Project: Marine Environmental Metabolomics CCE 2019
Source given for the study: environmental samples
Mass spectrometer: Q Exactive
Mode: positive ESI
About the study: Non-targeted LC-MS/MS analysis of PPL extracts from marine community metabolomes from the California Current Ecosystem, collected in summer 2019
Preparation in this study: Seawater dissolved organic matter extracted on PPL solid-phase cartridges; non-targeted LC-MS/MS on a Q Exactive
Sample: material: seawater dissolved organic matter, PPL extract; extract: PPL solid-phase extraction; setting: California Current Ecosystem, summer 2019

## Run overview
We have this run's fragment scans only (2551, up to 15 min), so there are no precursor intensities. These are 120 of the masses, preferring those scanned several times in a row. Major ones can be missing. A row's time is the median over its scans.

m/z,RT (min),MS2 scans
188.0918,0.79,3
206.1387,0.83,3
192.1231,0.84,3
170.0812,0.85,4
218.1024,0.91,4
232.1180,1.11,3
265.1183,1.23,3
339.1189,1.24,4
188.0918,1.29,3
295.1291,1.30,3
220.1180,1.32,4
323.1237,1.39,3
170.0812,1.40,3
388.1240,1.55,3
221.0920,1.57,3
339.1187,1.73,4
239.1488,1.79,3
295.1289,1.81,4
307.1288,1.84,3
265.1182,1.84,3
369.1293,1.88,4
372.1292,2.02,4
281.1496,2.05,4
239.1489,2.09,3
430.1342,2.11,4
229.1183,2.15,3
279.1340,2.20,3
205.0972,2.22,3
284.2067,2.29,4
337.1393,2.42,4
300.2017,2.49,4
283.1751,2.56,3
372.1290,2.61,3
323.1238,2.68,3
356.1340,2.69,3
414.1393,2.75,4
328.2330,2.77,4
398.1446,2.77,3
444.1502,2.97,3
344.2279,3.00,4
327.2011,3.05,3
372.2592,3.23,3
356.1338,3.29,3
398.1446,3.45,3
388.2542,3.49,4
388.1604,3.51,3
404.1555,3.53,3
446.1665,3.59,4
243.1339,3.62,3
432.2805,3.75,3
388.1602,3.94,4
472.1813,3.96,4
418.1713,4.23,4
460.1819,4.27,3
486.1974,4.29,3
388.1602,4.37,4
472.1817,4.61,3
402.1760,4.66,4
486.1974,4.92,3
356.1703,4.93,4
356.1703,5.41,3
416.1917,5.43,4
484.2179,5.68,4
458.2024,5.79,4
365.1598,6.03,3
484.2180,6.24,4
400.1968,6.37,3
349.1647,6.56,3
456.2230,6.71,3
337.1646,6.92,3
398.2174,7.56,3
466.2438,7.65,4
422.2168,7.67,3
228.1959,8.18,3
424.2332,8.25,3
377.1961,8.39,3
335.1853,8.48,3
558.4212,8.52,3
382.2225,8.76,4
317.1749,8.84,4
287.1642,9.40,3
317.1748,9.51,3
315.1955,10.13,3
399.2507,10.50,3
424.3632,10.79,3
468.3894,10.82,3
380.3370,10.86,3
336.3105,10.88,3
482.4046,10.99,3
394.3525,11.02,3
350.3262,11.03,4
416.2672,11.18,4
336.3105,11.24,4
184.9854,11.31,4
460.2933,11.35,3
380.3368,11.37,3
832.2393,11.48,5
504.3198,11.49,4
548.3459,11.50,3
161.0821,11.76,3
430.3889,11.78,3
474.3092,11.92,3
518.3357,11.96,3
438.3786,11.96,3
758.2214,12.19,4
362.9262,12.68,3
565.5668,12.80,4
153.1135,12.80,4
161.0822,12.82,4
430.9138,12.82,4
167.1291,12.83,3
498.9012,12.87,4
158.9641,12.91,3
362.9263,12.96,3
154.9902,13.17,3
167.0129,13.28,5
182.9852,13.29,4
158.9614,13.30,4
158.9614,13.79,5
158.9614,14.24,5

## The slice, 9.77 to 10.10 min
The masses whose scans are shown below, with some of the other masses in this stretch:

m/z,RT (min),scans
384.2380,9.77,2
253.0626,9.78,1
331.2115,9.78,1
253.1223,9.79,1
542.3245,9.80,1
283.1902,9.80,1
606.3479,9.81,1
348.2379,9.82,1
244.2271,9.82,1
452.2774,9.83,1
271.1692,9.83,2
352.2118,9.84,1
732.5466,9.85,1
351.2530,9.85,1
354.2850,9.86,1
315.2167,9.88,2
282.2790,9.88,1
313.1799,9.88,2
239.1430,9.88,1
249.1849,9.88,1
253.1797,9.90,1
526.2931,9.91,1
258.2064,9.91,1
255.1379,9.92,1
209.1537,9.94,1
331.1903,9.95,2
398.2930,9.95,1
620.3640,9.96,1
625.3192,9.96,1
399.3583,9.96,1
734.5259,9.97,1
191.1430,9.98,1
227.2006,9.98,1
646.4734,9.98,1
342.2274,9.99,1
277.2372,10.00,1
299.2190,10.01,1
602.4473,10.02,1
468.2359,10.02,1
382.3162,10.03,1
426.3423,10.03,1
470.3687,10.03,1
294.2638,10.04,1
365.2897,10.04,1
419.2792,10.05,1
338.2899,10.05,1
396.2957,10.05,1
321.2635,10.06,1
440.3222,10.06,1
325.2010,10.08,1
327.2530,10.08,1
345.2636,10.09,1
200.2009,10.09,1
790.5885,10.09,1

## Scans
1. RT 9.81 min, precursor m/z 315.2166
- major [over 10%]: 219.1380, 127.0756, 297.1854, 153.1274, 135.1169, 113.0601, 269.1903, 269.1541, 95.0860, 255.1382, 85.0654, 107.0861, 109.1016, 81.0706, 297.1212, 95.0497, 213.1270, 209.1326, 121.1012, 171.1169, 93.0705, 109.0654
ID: Best ion formula, uncertain: C17H31O5+. Confidence 0.75.
Assigned peaks: 81.0706: C6H9+; 85.0654: C5H9O+; 93.0705: C7H9+; 95.0497: C6H7O+; 95.0860: C7H11+; 107.0861: C8H11+; 109.0654: C7H9O+; 109.1016: C8H13+; 113.0601: C6H9O2+; 121.1012: C9H13+; 127.0756: C7H11O2+; 135.1169: C10H15+; 153.1274: C10H17O+; 171.1169: C13H15+; 219.1380: C14H19O2+

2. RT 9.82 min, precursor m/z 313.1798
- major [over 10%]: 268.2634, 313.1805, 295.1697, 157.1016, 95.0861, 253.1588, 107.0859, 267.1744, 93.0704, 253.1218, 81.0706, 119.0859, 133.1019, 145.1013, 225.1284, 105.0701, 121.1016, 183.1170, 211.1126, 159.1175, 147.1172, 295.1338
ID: The ion is C20H25O3+. Confidence 1.00.
Assigned peaks: 81.0706: C6H9+; 93.0704: C7H9+; 95.0861: C7H11+; 105.0701: C8H9+; 107.0859: C8H11+; 119.0859: C9H11+; 121.1016: C9H13+; 133.1019: C10H13+; 145.1013: C11H13+; 147.1172: C11H15+; 157.1016: C12H13+; 159.1175: C12H15+; 183.1170: C14H15+; 211.1126: C15H15O+; 225.1284: C16H17O+ (C4H8O2 lost); 253.1588: C18H21O+ (C2H4O2 lost); 267.1744: C19H23O+ (CH2O2 lost); 295.1697: C20H23O2+ (H2O lost); 313.1805: C20H25O3+ (precursor)

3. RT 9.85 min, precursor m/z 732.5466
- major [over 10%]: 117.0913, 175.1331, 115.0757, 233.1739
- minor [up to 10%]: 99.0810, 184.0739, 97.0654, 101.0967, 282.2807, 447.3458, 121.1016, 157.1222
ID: Tentatively PPG (12), CC(O)COC(C)COC(C)COC(C)COC(C)COC(C)COC(C)COC(C)COC(C)COC(C)COC(C)COC(C)CO (C36H74O13, [M+NH4]+). Confidence 0.67. Likely class: Organooxygen compounds.
Possible structures for C36H74O13 [M+NH4]+ (probability): PPG (12), CC(O)COC(C)COC(C)COC(C)COC(C)COC(C)COC(C)COC(C)COC(C)COC(C)COC(C)COC(C)CO 0.67; OCCCOCCCOCCCOCCCOCCCOCCCOCCCOCCCOCCCOCCCOCCCOCCCO 0.05; something else 0.28
Assigned peaks: 97.0654: C6H9O+; 99.0810: C6H11O+; 101.0967: C6H13O+; 115.0757: C6H11O2+; 117.0913: C6H13O2+; 175.1331: C9H19O3+; 282.2807: C18H36NO+

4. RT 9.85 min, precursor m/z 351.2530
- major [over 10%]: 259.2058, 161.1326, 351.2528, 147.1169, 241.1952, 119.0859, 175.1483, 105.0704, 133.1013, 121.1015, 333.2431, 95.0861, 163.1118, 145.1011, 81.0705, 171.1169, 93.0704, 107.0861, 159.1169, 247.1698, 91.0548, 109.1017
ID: Likely the lipid MG 18:4 (C21H34O4, [M+H]+). Confidence 0.70.
Assigned peaks: 81.0705: C6H9+; 91.0548: C7H7+; 93.0704: C7H9+; 95.0861: C7H11+; 105.0704: C8H9+; 107.0861: C8H11+; 109.1017: C8H13+; 119.0859: C9H11+; 121.1015: C9H13+; 133.1013: C10H13+; 145.1011: C11H13+; 147.1169: C11H15+; 159.1169: C12H15+; 161.1326: C12H17+; 163.1118: C11H15O+; 171.1169: C13H15+; 175.1483: C13H19+; 241.1952: C18H25+; 247.1698: C16H23O2+; 259.2058: C18H27O+ (C3H8O3 lost); 333.2431: C21H33O3+ (H2O lost); 351.2528: C21H35O4+ (precursor)

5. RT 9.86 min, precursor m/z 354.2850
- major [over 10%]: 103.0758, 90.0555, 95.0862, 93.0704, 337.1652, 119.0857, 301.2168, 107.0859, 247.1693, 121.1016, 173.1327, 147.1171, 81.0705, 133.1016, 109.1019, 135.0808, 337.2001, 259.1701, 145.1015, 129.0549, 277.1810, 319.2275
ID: Best ion formula, uncertain: C17H40NO6+. The call may need more than this one scan. Confidence 0.62.
Assigned peaks: 81.0705: C6H9+; 93.0704: C7H9+; 95.0862: C7H11+; 103.0758: C5H11O2+; 107.0859: C8H11+; 109.1019: C8H13+; 119.0857: C9H11+; 121.1016: C9H13+; 129.0549: C6H9O3+; 133.1016: C10H13+; 135.0808: C9H11O+; 145.1015: C11H13+; 147.1171: C11H15+; 173.1327: C13H17+

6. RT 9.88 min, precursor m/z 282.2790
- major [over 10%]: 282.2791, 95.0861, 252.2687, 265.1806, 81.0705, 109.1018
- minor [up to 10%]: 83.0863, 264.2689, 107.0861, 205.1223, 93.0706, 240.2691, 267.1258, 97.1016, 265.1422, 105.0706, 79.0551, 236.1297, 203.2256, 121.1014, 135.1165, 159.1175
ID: [M+H]+ of C18H35NO; a weak lead is 2-aminooctadeca-3,8-dien-1-ol, CCCCCCCCCC=CCCCC=CC(N)CO or something close to it. Confidence 0.51.
Assigned peaks: 79.0551: C6H7+; 81.0705: C6H9+; 83.0863: C6H11+; 93.0706: C7H9+; 95.0861: C7H11+; 97.1016: C7H13+; 105.0706: C8H9+; 107.0861: C8H11+; 109.1018: C8H13+; 121.1014: C9H13+; 135.1165: C10H15+; 240.2691: C16H34N+ (C2H2O lost); 252.2687: C17H34N+ (CH2O lost); 264.2689: C18H34N+ (H2O lost); 282.2791: C18H36NO+ (precursor)

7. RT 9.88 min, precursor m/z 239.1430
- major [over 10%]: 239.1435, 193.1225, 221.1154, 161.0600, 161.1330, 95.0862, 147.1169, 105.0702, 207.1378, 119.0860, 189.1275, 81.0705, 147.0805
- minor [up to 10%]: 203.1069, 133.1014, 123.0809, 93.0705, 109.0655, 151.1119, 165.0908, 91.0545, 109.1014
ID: Best ion formula, uncertain: C17H19O+. A better scan would help confirm this. Confidence 0.87.
Assigned peaks: 81.0705: C6H9+; 91.0545: C7H7+; 93.0705: C7H9+; 95.0862: C7H11+; 105.0702: C8H9+; 109.0655: C7H9O+; 109.1014: C8H13+; 119.0860: C9H11+; 123.0809: C8H11O+; 133.1014: C10H13+; 147.0805: C10H11O+ (C7H8 lost); 147.1169: C11H15+ (C6H4O lost); 151.1119: C10H15O+ (C7H4 lost); 189.1275: C13H17O+ (C4H2 lost); 239.1435: C17H19O+ (precursor)

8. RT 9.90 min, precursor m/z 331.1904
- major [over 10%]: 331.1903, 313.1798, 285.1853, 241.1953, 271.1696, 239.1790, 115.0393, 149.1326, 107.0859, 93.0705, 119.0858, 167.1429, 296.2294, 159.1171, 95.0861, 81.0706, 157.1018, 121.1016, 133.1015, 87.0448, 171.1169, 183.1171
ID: The ion is C20H27O4+. Confidence 1.00.
Assigned peaks: 81.0706: C6H9+; 87.0448: C4H7O2+; 93.0705: C7H9+; 95.0861: C7H11+; 107.0859: C8H11+; 115.0393: C5H7O3+; 119.0858: C9H11+; 121.1016: C9H13+; 133.1015: C10H13+; 149.1326: C11H17+; 157.1018: C12H13+; 159.1171: C12H15+; 167.1429: C11H19O+; 171.1169: C13H15+; 183.1171: C14H15+; 241.1953: C18H25+ (C2H2O4 lost); 271.1696: C18H23O2+ (C2H4O2 lost); 285.1853: C19H25O2+ (CH2O2 lost); 331.1903: C20H27O4+ (precursor)

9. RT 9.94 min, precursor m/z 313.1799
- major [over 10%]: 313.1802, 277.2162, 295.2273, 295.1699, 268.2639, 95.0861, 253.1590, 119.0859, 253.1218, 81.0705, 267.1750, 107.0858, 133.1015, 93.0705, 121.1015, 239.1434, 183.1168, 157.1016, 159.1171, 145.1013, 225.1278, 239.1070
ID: The ion is C20H25O3+. Confidence 1.00.
Assigned peaks: 81.0705: C6H9+; 93.0705: C7H9+; 95.0861: C7H11+; 107.0858: C8H11+; 119.0859: C9H11+; 121.1015: C9H13+; 133.1015: C10H13+; 145.1013: C11H13+; 157.1016: C12H13+; 159.1171: C12H15+; 183.1168: C14H15+; 225.1278: C16H17O+ (C4H8O2 lost); 239.1070: C16H15O2+ (C4H10O lost); 239.1434: C17H19O+ (C3H6O2 lost); 253.1590: C18H21O+ (C2H4O2 lost); 267.1750: C19H23O+ (CH2O2 lost); 295.1699: C20H23O2+ (H2O lost); 313.1802: C20H25O3+ (precursor)

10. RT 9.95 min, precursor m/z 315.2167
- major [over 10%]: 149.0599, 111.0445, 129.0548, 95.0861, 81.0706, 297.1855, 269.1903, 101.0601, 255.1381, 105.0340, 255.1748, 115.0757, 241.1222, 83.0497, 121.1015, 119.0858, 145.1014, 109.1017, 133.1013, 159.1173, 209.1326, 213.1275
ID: Ion C17H31O5+, likely [M+H]+ of C17H30O5; structure open. A better scan would help confirm this. Confidence 0.84.
Assigned peaks: 81.0706: C6H9+; 83.0497: C5H7O+; 95.0861: C7H11+; 101.0601: C5H9O2+; 105.0340: C7H5O+; 109.1017: C8H13+; 111.0445: C6H7O2+; 115.0757: C6H11O2+; 119.0858: C9H11+; 121.1015: C9H13+; 129.0548: C6H9O3+; 133.1013: C10H13+; 145.1014: C11H13+; 149.0599: C9H9O2+; 159.1173: C12H15+; 213.1275: C15H17O+

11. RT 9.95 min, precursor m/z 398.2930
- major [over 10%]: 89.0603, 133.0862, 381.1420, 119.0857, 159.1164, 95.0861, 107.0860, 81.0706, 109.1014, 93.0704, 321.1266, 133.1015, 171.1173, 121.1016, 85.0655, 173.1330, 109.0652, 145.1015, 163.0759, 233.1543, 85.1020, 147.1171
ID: By mass alone: 173.1330 C13H17+, 171.1173 C13H15+, 147.1171 C11H15+, 145.1015 C11H13+, 133.1015 C10H13+, 133.0862 C6H13O3+, 121.1016 C9H13+, 119.0857 C9H11+, 109.1014 C8H13+, 109.0652 C7H9O+, 107.0860 C8H11+, 95.0861 C7H11+, 93.0704 C7H9+, 89.0603 C4H9O2+, 85.1020 C6H13+, 85.0655 C5H9O+, 81.0706 C6H9+. Often a marker: 133.0862 (polyethylene glycol unit), 89.0603 (polyethylene glycol unit); isomers are possible. No confident formula. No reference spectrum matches.

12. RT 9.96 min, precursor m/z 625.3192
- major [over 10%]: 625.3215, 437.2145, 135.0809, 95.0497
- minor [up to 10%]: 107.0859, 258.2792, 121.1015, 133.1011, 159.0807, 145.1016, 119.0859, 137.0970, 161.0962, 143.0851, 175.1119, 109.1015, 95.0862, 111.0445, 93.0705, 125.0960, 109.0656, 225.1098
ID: Ion C30H50NaO12+, likely [M+Na]+ of C30H50O12; structure open. Confidence 0.93. Likely class: Glycerolipids. This ion alone may not settle the call.
Assigned peaks: 93.0705: C7H9+; 95.0497: C6H7O+; 95.0862: C7H11+; 107.0859: C8H11+; 109.0656: C7H9O+; 109.1015: C8H13+; 111.0445: C6H7O2+; 119.0859: C9H11+; 121.1015: C9H13+; 125.0960: C8H13O+; 133.1011: C10H13+; 135.0809: C9H11O+; 137.0970: C9H13O+; 143.0851: C11H11+; 145.1016: C11H13+; 159.0807: C11H11O+; 161.0962: C11H13O+; 175.1119: C12H15O+; 225.1098: C10H18NaO4+; 625.3215: C30H50NaO12+ (precursor)

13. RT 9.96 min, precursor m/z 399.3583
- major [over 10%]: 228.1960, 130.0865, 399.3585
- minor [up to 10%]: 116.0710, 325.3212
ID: Ion C23H47N2O3+, likely [M+H]+ of C23H46N2O3; structure open. Confidence 0.90.
Assigned peaks: 116.0710: C5H10NO2+; 130.0865: C6H12NO2+; 228.1960: C13H26NO2+; 399.3585: C23H47N2O3+ (precursor)

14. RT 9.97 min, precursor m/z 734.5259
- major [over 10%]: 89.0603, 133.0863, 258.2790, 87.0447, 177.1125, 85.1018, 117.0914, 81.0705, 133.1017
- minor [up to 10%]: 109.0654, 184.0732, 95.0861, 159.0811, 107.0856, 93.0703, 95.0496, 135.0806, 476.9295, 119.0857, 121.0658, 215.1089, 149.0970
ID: Ion C35H76NO14+, likely [M+NH4]+ of C35H72O14; structure open. Confidence 0.87. Likely class: Organooxygen compounds. A better scan would help confirm this.
Possible structures for C35H72O14 [M+NH4]+ (probability): CCCCCCCCCOCCOCCOCCOCCOCCOCCOCCOCCOCCOCCOCCOCCOCCO 0.39; something else 0.61
Assigned peaks: 81.0705: C6H9+; 85.1018: C6H13+; 87.0447: C4H7O2+; 89.0603: C4H9O2+; 93.0703: C7H9+; 95.0496: C6H7O+; 95.0861: C7H11+; 107.0856: C8H11+; 109.0654: C7H9O+; 117.0914: C6H13O2+; 119.0857: C9H11+; 121.0658: C8H9O+; 133.0863: C6H13O3+; 133.1017: C10H13+; 135.0806: C9H11O+; 149.0970: C10H13O+; 159.0811: C11H11O+; 177.1125: C8H17O4+

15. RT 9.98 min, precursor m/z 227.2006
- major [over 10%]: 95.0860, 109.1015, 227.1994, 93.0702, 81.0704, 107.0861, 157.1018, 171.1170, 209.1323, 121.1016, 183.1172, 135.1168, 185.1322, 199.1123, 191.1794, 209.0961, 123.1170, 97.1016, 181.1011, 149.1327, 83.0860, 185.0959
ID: Ion C14H27O2+, likely [M+H]+ of C14H26O2; structure open.

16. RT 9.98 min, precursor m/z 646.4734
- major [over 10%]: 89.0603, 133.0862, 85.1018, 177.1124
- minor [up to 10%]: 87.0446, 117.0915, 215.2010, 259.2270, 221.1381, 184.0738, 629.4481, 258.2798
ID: [M+NH4]+ of C31H64O12; a weak lead is CCCCCCCCCOCCOCCOCCOCCOCCOCCOCCOCCOCCOCCOCCO or something close to it. Confidence 0.50. Likely class: Organooxygen compounds.
Possible structures for C31H64O12 [M+NH4]+ (probability): CCCCCCCCCOCCOCCOCCOCCOCCOCCOCCOCCOCCOCCOCCO 0.27; something else 0.73
Assigned peaks: 85.1018: C6H13+; 87.0446: C4H7O2+; 89.0603: C4H9O2+; 117.0915: C6H13O2+; 133.0862: C6H13O3+; 177.1124: C8H17O4+; 215.2010: C13H27O2+; 259.2270: C15H31O3+

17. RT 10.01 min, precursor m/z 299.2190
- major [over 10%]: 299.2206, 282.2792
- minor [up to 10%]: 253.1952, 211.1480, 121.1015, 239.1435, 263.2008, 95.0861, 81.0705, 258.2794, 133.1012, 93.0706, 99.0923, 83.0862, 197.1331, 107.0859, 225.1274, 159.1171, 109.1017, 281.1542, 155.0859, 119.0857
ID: The ion is C15H32NaO4+. This ion alone may not settle the call.

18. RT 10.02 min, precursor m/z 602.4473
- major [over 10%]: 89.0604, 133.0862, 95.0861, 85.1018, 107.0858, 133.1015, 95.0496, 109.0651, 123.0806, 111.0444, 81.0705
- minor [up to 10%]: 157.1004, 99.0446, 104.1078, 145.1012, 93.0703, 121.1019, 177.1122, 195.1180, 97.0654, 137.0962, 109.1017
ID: Ion C29H64NO11+, likely [M+NH4]+ of C29H60O11; structure open. Confidence 0.92. Likely class: Organooxygen compounds. A better scan would help confirm this.
Possible structures for C29H60O11 [M+NH4]+ (probability): CCCCCCCCCOCCOCCOCCOCCOCCOCCOCCOCCOCCOCCO 0.24; something else 0.76
Assigned peaks: 81.0705: C6H9+; 85.1018: C6H13+; 89.0604: C4H9O2+; 93.0703: C7H9+; 95.0496: C6H7O+; 95.0861: C7H11+; 97.0654: C6H9O+; 99.0446: C5H7O2+; 107.0858: C8H11+; 109.0651: C7H9O+; 109.1017: C8H13+; 111.0444: C6H7O2+; 121.1019: C9H13+; 123.0806: C8H11O+; 133.0862: C6H13O3+; 133.1015: C10H13+; 137.0962: C9H13O+; 145.1012: C11H13+; 177.1122: C8H17O4+; 195.1180: C15H15+

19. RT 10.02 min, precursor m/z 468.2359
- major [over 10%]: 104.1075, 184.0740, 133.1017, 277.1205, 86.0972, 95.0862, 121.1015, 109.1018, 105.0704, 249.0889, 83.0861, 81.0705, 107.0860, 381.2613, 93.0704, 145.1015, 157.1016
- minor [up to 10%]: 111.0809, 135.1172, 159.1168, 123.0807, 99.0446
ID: Ranked ion formulas (unconfirmed): C20H39NO9P+, score 0.81; C25H35NNaO6+, score 0.11. Assuming C20H39NO9P+: assigned product ions: 277.1205 C12H22O5P+, 249.0889 C10H18O5P+, 184.0740 C5H15NO4P+, 159.1168 C12H15+, 157.1016 C12H13+, 145.1015 C11H13+, 135.1172 C10H15+, 133.1017 C10H13+, 123.0807 C8H11O+, 121.1015 C9H13+, 111.0809 C7H11O+, 109.1018 C8H13+, 107.0860 C8H11+, 105.0704 C8H9+, 104.1075 C5H14NO+, 99.0446 C5H7O2+, 95.0862 C7H11+, 93.0704 C7H9+, 86.0972 C5H12N+, 83.0861 C6H11+, 81.0705 C6H9+. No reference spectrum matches.

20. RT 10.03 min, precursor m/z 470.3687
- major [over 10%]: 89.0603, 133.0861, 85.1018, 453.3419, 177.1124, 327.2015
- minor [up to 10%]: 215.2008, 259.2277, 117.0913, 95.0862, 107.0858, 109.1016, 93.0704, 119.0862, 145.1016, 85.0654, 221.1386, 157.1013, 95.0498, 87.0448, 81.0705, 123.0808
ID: Tentatively CCCCCCCCCOCCOCCOCCOCCOCCOCCOCCO (C23H48O8, [M+NH4]+). Confidence 0.60. Likely class: Organooxygen compounds.
Possible structures for C23H48O8 [M+NH4]+ (probability): CCCCCCCCCOCCOCCOCCOCCOCCOCCOCCO 0.60; something else 0.40
Assigned peaks: 85.1018: C6H13+; 89.0603: C4H9O2+; 93.0704: C7H9+; 95.0862: C7H11+; 107.0858: C8H11+; 109.1016: C8H13+; 117.0913: C6H13O2+; 133.0861: C6H13O3+; 177.1124: C8H17O4+; 215.2008: C13H27O2+; 327.2015: C14H31O8+

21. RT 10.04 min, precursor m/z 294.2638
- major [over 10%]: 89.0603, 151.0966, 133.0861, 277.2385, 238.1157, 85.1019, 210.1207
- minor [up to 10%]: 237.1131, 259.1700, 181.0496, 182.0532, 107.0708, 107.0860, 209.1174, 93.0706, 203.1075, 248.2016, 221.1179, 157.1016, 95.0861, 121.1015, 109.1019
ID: Tentatively 2-[2-(2-nonoxyethoxy)ethoxy]ethanol, CCCCCCCCCOCCOCCOCCO (C15H32O4, [M+NH4]+). Confidence 0.56. Likely class: Organooxygen compounds.
Possible structures for C15H32O4 [M+NH4]+ (probability): 2-[2-(2-nonoxyethoxy)ethoxy]ethanol, CCCCCCCCCOCCOCCOCCO 0.56; 2-[2-[2-(7-methyloctoxy)ethoxy]ethoxy]ethanol, CC(C)CCCCCCOCCOCCOCCO 0.03; something else 0.41
Assigned peaks: 85.1019: C6H13+; 93.0706: C7H9+; 107.0708: C4H11O3+; 107.0860: C8H11+; 151.0966: C6H15O4+; 277.2385: C15H33O4+ (NH3 lost)

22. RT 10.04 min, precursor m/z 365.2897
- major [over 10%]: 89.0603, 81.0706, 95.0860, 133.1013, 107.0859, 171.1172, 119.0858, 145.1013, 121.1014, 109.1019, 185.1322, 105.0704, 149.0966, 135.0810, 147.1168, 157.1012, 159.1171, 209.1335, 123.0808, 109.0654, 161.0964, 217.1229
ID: Best ion formula, uncertain: C19H41O6+. This ion alone may not settle the call. Confidence 0.55.
Assigned peaks: 81.0706: C6H9+; 89.0603: C4H9O2+; 95.0860: C7H11+; 105.0704: C8H9+; 107.0859: C8H11+; 109.0654: C7H9O+; 109.1019: C8H13+; 119.0858: C9H11+; 121.1014: C9H13+; 123.0808: C8H11O+; 133.1013: C10H13+; 135.0810: C9H11O+; 145.1013: C11H13+; 147.1168: C11H15+; 149.0966: C10H13O+; 157.1012: C12H13+; 159.1171: C12H15+; 161.0964: C11H13O+; 171.1172: C13H15+; 185.1322: C14H17+

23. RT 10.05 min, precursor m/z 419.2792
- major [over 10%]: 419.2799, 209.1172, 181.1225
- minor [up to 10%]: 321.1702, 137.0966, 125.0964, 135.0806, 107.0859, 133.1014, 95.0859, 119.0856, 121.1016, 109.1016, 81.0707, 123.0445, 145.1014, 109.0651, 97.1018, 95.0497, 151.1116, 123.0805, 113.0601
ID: Likely smenopyrone, CCc1oc(C(C)C(O)C(C)C2=C(C)C(=O)C(C)C(C(C)CC)O2)c(C)c(=O)c1C or a close isomer (C25H38O5, [M+H]+). Confidence 0.76. Likely class: Prenol lipids.
Possible structures for C25H38O5 [M+H]+ (probability): smenopyrone, CCc1oc(C(C)C(O)C(C)C2=C(C)C(=O)C(C)C(C(C)CC)O2)c(C)c(=O)c1C 0.39; something else 0.61
Assigned peaks: 81.0707: C6H9+; 95.0497: C6H7O+; 95.0859: C7H11+; 97.1018: C7H13+; 107.0859: C8H11+; 109.0651: C7H9O+; 109.1016: C8H13+; 113.0601: C6H9O2+; 119.0856: C9H11+; 121.1016: C9H13+; 123.0445: C7H7O2+; 123.0805: C8H11O+; 125.0964: C8H13O+; 133.1014: C10H13+; 135.0806: C9H11O+; 137.0966: C9H13O+; 145.1014: C11H13+; 151.1116: C10H15O+; 181.1225: C11H17O2+; 209.1172: C12H17O3+; 321.1702: C18H25O5+ (C7H14 lost); 419.2799: C25H39O5+ (precursor)

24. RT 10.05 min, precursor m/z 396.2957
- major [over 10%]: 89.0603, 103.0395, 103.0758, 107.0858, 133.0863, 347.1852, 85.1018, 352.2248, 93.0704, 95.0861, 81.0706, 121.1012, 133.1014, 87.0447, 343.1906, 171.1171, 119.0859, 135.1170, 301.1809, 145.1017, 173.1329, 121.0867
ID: Ion C19H42NO7+, likely [M+NH4]+ of C19H38O7; structure open. A better scan would help confirm this. Confidence 0.91.
Assigned peaks: 81.0706: C6H9+; 85.1018: C6H13+; 87.0447: C4H7O2+; 89.0603: C4H9O2+; 93.0704: C7H9+; 95.0861: C7H11+; 103.0395: C4H7O3+; 103.0758: C5H11O2+; 107.0858: C8H11+; 119.0859: C9H11+; 121.0867: C5H13O3+; 121.1012: C9H13+; 133.0863: C6H13O3+; 133.1014: C10H13+; 135.1170: C10H15+; 145.1017: C11H13+; 171.1171: C13H15+; 173.1329: C13H17+

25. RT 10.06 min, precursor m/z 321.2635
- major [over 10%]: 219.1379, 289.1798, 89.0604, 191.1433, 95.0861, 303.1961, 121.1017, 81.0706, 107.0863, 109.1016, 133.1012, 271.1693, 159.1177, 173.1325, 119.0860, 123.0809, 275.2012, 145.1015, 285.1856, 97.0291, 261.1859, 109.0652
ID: Ion C17H37O5+, likely [M+H]+ of C17H36O5; structure open. Confidence 0.93. Likely class: Organooxygen compounds. A better scan would help confirm this.
Possible structures for C17H36O5 [M+H]+ (probability): 2-[2-[2-(2-nonoxyethoxy)ethoxy]ethoxy]ethanol, CCCCCCCCCOCCOCCOCCOCCO 0.24; something else 0.76
Assigned peaks: 81.0706: C6H9+; 95.0861: C7H11+; 97.0291: C5H5O2+; 107.0863: C8H11+; 109.0652: C7H9O+; 109.1016: C8H13+; 119.0860: C9H11+; 121.1017: C9H13+; 123.0809: C8H11O+; 133.1012: C10H13+; 145.1015: C11H13+; 159.1177: C12H15+; 173.1325: C13H17+

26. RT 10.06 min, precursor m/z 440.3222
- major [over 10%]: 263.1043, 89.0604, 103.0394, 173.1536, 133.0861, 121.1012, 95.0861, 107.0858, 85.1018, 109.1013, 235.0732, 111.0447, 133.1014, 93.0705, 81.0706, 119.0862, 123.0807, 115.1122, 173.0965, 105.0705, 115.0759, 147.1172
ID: Best ion formula, uncertain: C21H46NO8+. The call may need more than this one scan. Confidence 0.68.
Assigned peaks: 81.0706: C6H9+; 85.1018: C6H13+; 89.0604: C4H9O2+; 93.0705: C7H9+; 95.0861: C7H11+; 103.0394: C4H7O3+; 105.0705: C8H9+; 107.0858: C8H11+; 109.1013: C8H13+; 111.0447: C6H7O2+; 115.0759: C6H11O2+; 115.1122: C7H15O+; 119.0862: C9H11+; 121.1012: C9H13+; 123.0807: C8H11O+; 133.0861: C6H13O3+; 133.1014: C10H13+; 147.1172: C11H15+; 173.0965: C12H13O+; 173.1536: C10H21O2+

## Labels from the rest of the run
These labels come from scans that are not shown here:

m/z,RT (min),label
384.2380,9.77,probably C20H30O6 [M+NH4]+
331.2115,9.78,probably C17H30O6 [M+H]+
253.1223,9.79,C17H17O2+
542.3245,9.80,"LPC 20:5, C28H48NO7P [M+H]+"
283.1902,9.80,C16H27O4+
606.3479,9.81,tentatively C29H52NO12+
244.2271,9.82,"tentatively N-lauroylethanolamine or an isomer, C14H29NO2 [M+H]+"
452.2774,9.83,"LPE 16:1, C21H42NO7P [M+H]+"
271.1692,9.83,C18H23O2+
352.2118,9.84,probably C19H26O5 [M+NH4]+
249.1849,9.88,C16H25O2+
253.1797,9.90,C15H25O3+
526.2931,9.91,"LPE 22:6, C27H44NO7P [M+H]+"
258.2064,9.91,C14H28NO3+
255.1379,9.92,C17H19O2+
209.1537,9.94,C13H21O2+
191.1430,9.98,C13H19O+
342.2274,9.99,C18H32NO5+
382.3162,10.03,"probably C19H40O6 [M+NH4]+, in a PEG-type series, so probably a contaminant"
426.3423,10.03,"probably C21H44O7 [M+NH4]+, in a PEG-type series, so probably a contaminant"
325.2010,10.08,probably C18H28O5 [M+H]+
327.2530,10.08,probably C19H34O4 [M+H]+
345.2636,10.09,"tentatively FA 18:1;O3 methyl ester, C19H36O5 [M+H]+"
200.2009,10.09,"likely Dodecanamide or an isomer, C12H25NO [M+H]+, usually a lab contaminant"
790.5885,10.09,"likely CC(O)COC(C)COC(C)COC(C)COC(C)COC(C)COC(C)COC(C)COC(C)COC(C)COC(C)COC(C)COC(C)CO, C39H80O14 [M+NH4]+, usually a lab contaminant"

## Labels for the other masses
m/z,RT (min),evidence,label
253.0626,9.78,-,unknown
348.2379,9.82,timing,probably [M+NH4]+ of the molecule that gives 331.2115 (C17H30O6)
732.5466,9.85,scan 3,"tentatively PPG (12), C36H74O13 [M+NH4]+, usually a lab contaminant"
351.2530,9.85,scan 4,"likely MG 18:4, C21H34O4 [M+H]+"
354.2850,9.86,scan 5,tentatively C17H40NO6+
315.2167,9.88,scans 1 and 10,probably C17H30O5 [M+H]+
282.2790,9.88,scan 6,"tentatively 2-aminooctadeca-3,8-dien-1-ol or an isomer, C18H35NO [M+H]+"
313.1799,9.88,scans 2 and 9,C20H25O3+
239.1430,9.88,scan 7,tentatively C17H19O+
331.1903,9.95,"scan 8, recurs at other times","C20H27O4+ (perhaps background, or a peak's tail)"
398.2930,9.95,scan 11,unknown
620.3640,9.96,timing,probably [M+NH4]+ of the molecule that gives 625.3192 (C30H50O12)
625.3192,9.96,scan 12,probably C30H50O12 [M+Na]+
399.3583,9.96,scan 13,probably C23H46N2O3 [M+H]+
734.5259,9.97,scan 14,probably C35H72O14 [M+NH4]+
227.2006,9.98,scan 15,probably C14H26O2 [M+H]+
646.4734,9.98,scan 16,"tentatively CCCCCCCCCOCCOCCOCCOCCOCCOCCOCCOCCOCCOCCOCCO or an isomer, C31H64O12 [M+NH4]+, usually a lab contaminant"
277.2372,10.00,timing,"probably [M+H]+ of the molecule that gives 294.2638 (tentatively 2-[2-(2-nonoxyethoxy)ethoxy]ethanol), usually a lab contaminant"
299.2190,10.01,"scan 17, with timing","probably [M+Na]+ of the molecule that gives 294.2638 (tentatively 2-[2-(2-nonoxyethoxy)ethoxy]ethanol), usually a lab contaminant"
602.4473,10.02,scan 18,probably C29H60O11 [M+NH4]+
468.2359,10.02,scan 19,unknown
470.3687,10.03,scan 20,"tentatively CCCCCCCCCOCCOCCOCCOCCOCCOCCOCCO, C23H48O8 [M+NH4]+, usually a lab contaminant"
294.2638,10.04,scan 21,"tentatively 2-[2-(2-nonoxyethoxy)ethoxy]ethanol, C15H32O4 [M+NH4]+, usually a lab contaminant"
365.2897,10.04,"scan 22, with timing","probably [M+H]+ of the molecule that gives 382.3162 (C19H40O6), in a PEG-type series, so probably a contaminant"
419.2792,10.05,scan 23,"likely smenopyrone or an isomer, C25H38O5 [M+H]+"
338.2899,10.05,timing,probably [M+NH4]+ of the molecule that gives 321.2635 (C17H36O5)
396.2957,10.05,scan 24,probably C19H38O7 [M+NH4]+
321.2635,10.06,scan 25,probably C17H36O5 [M+H]+
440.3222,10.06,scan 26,tentatively C21H46NO8+

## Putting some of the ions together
- At 9.78 min, 2 masses probably come from one molecule, C17H30O6: 331.2115 [M+H]+ and 348.2379 [M+NH4]+.
- At 9.96 min, 2 masses probably come from one molecule, C30H50O12: 625.3192 [M+Na]+ and 620.3640 [M+NH4]+.
- At 10.03 min, 2 masses probably come from one molecule, C19H40O6, in a PEG-type series, so probably a contaminant: 382.3162 [M+NH4]+ and 365.2897 [M+H]+.
- At 10.04 min, 3 masses probably come from one molecule, tentatively 2-[2-(2-nonoxyethoxy)ethoxy]ethanol (C15H32O4), usually a lab contaminant: 294.2638 [M+NH4]+, 277.2372 [M+H]+ and 299.2190 [M+Na]+.
- At 10.06 min, 2 masses probably come from one molecule, C17H36O5: 321.2635 [M+H]+ and 338.2899 [M+NH4]+.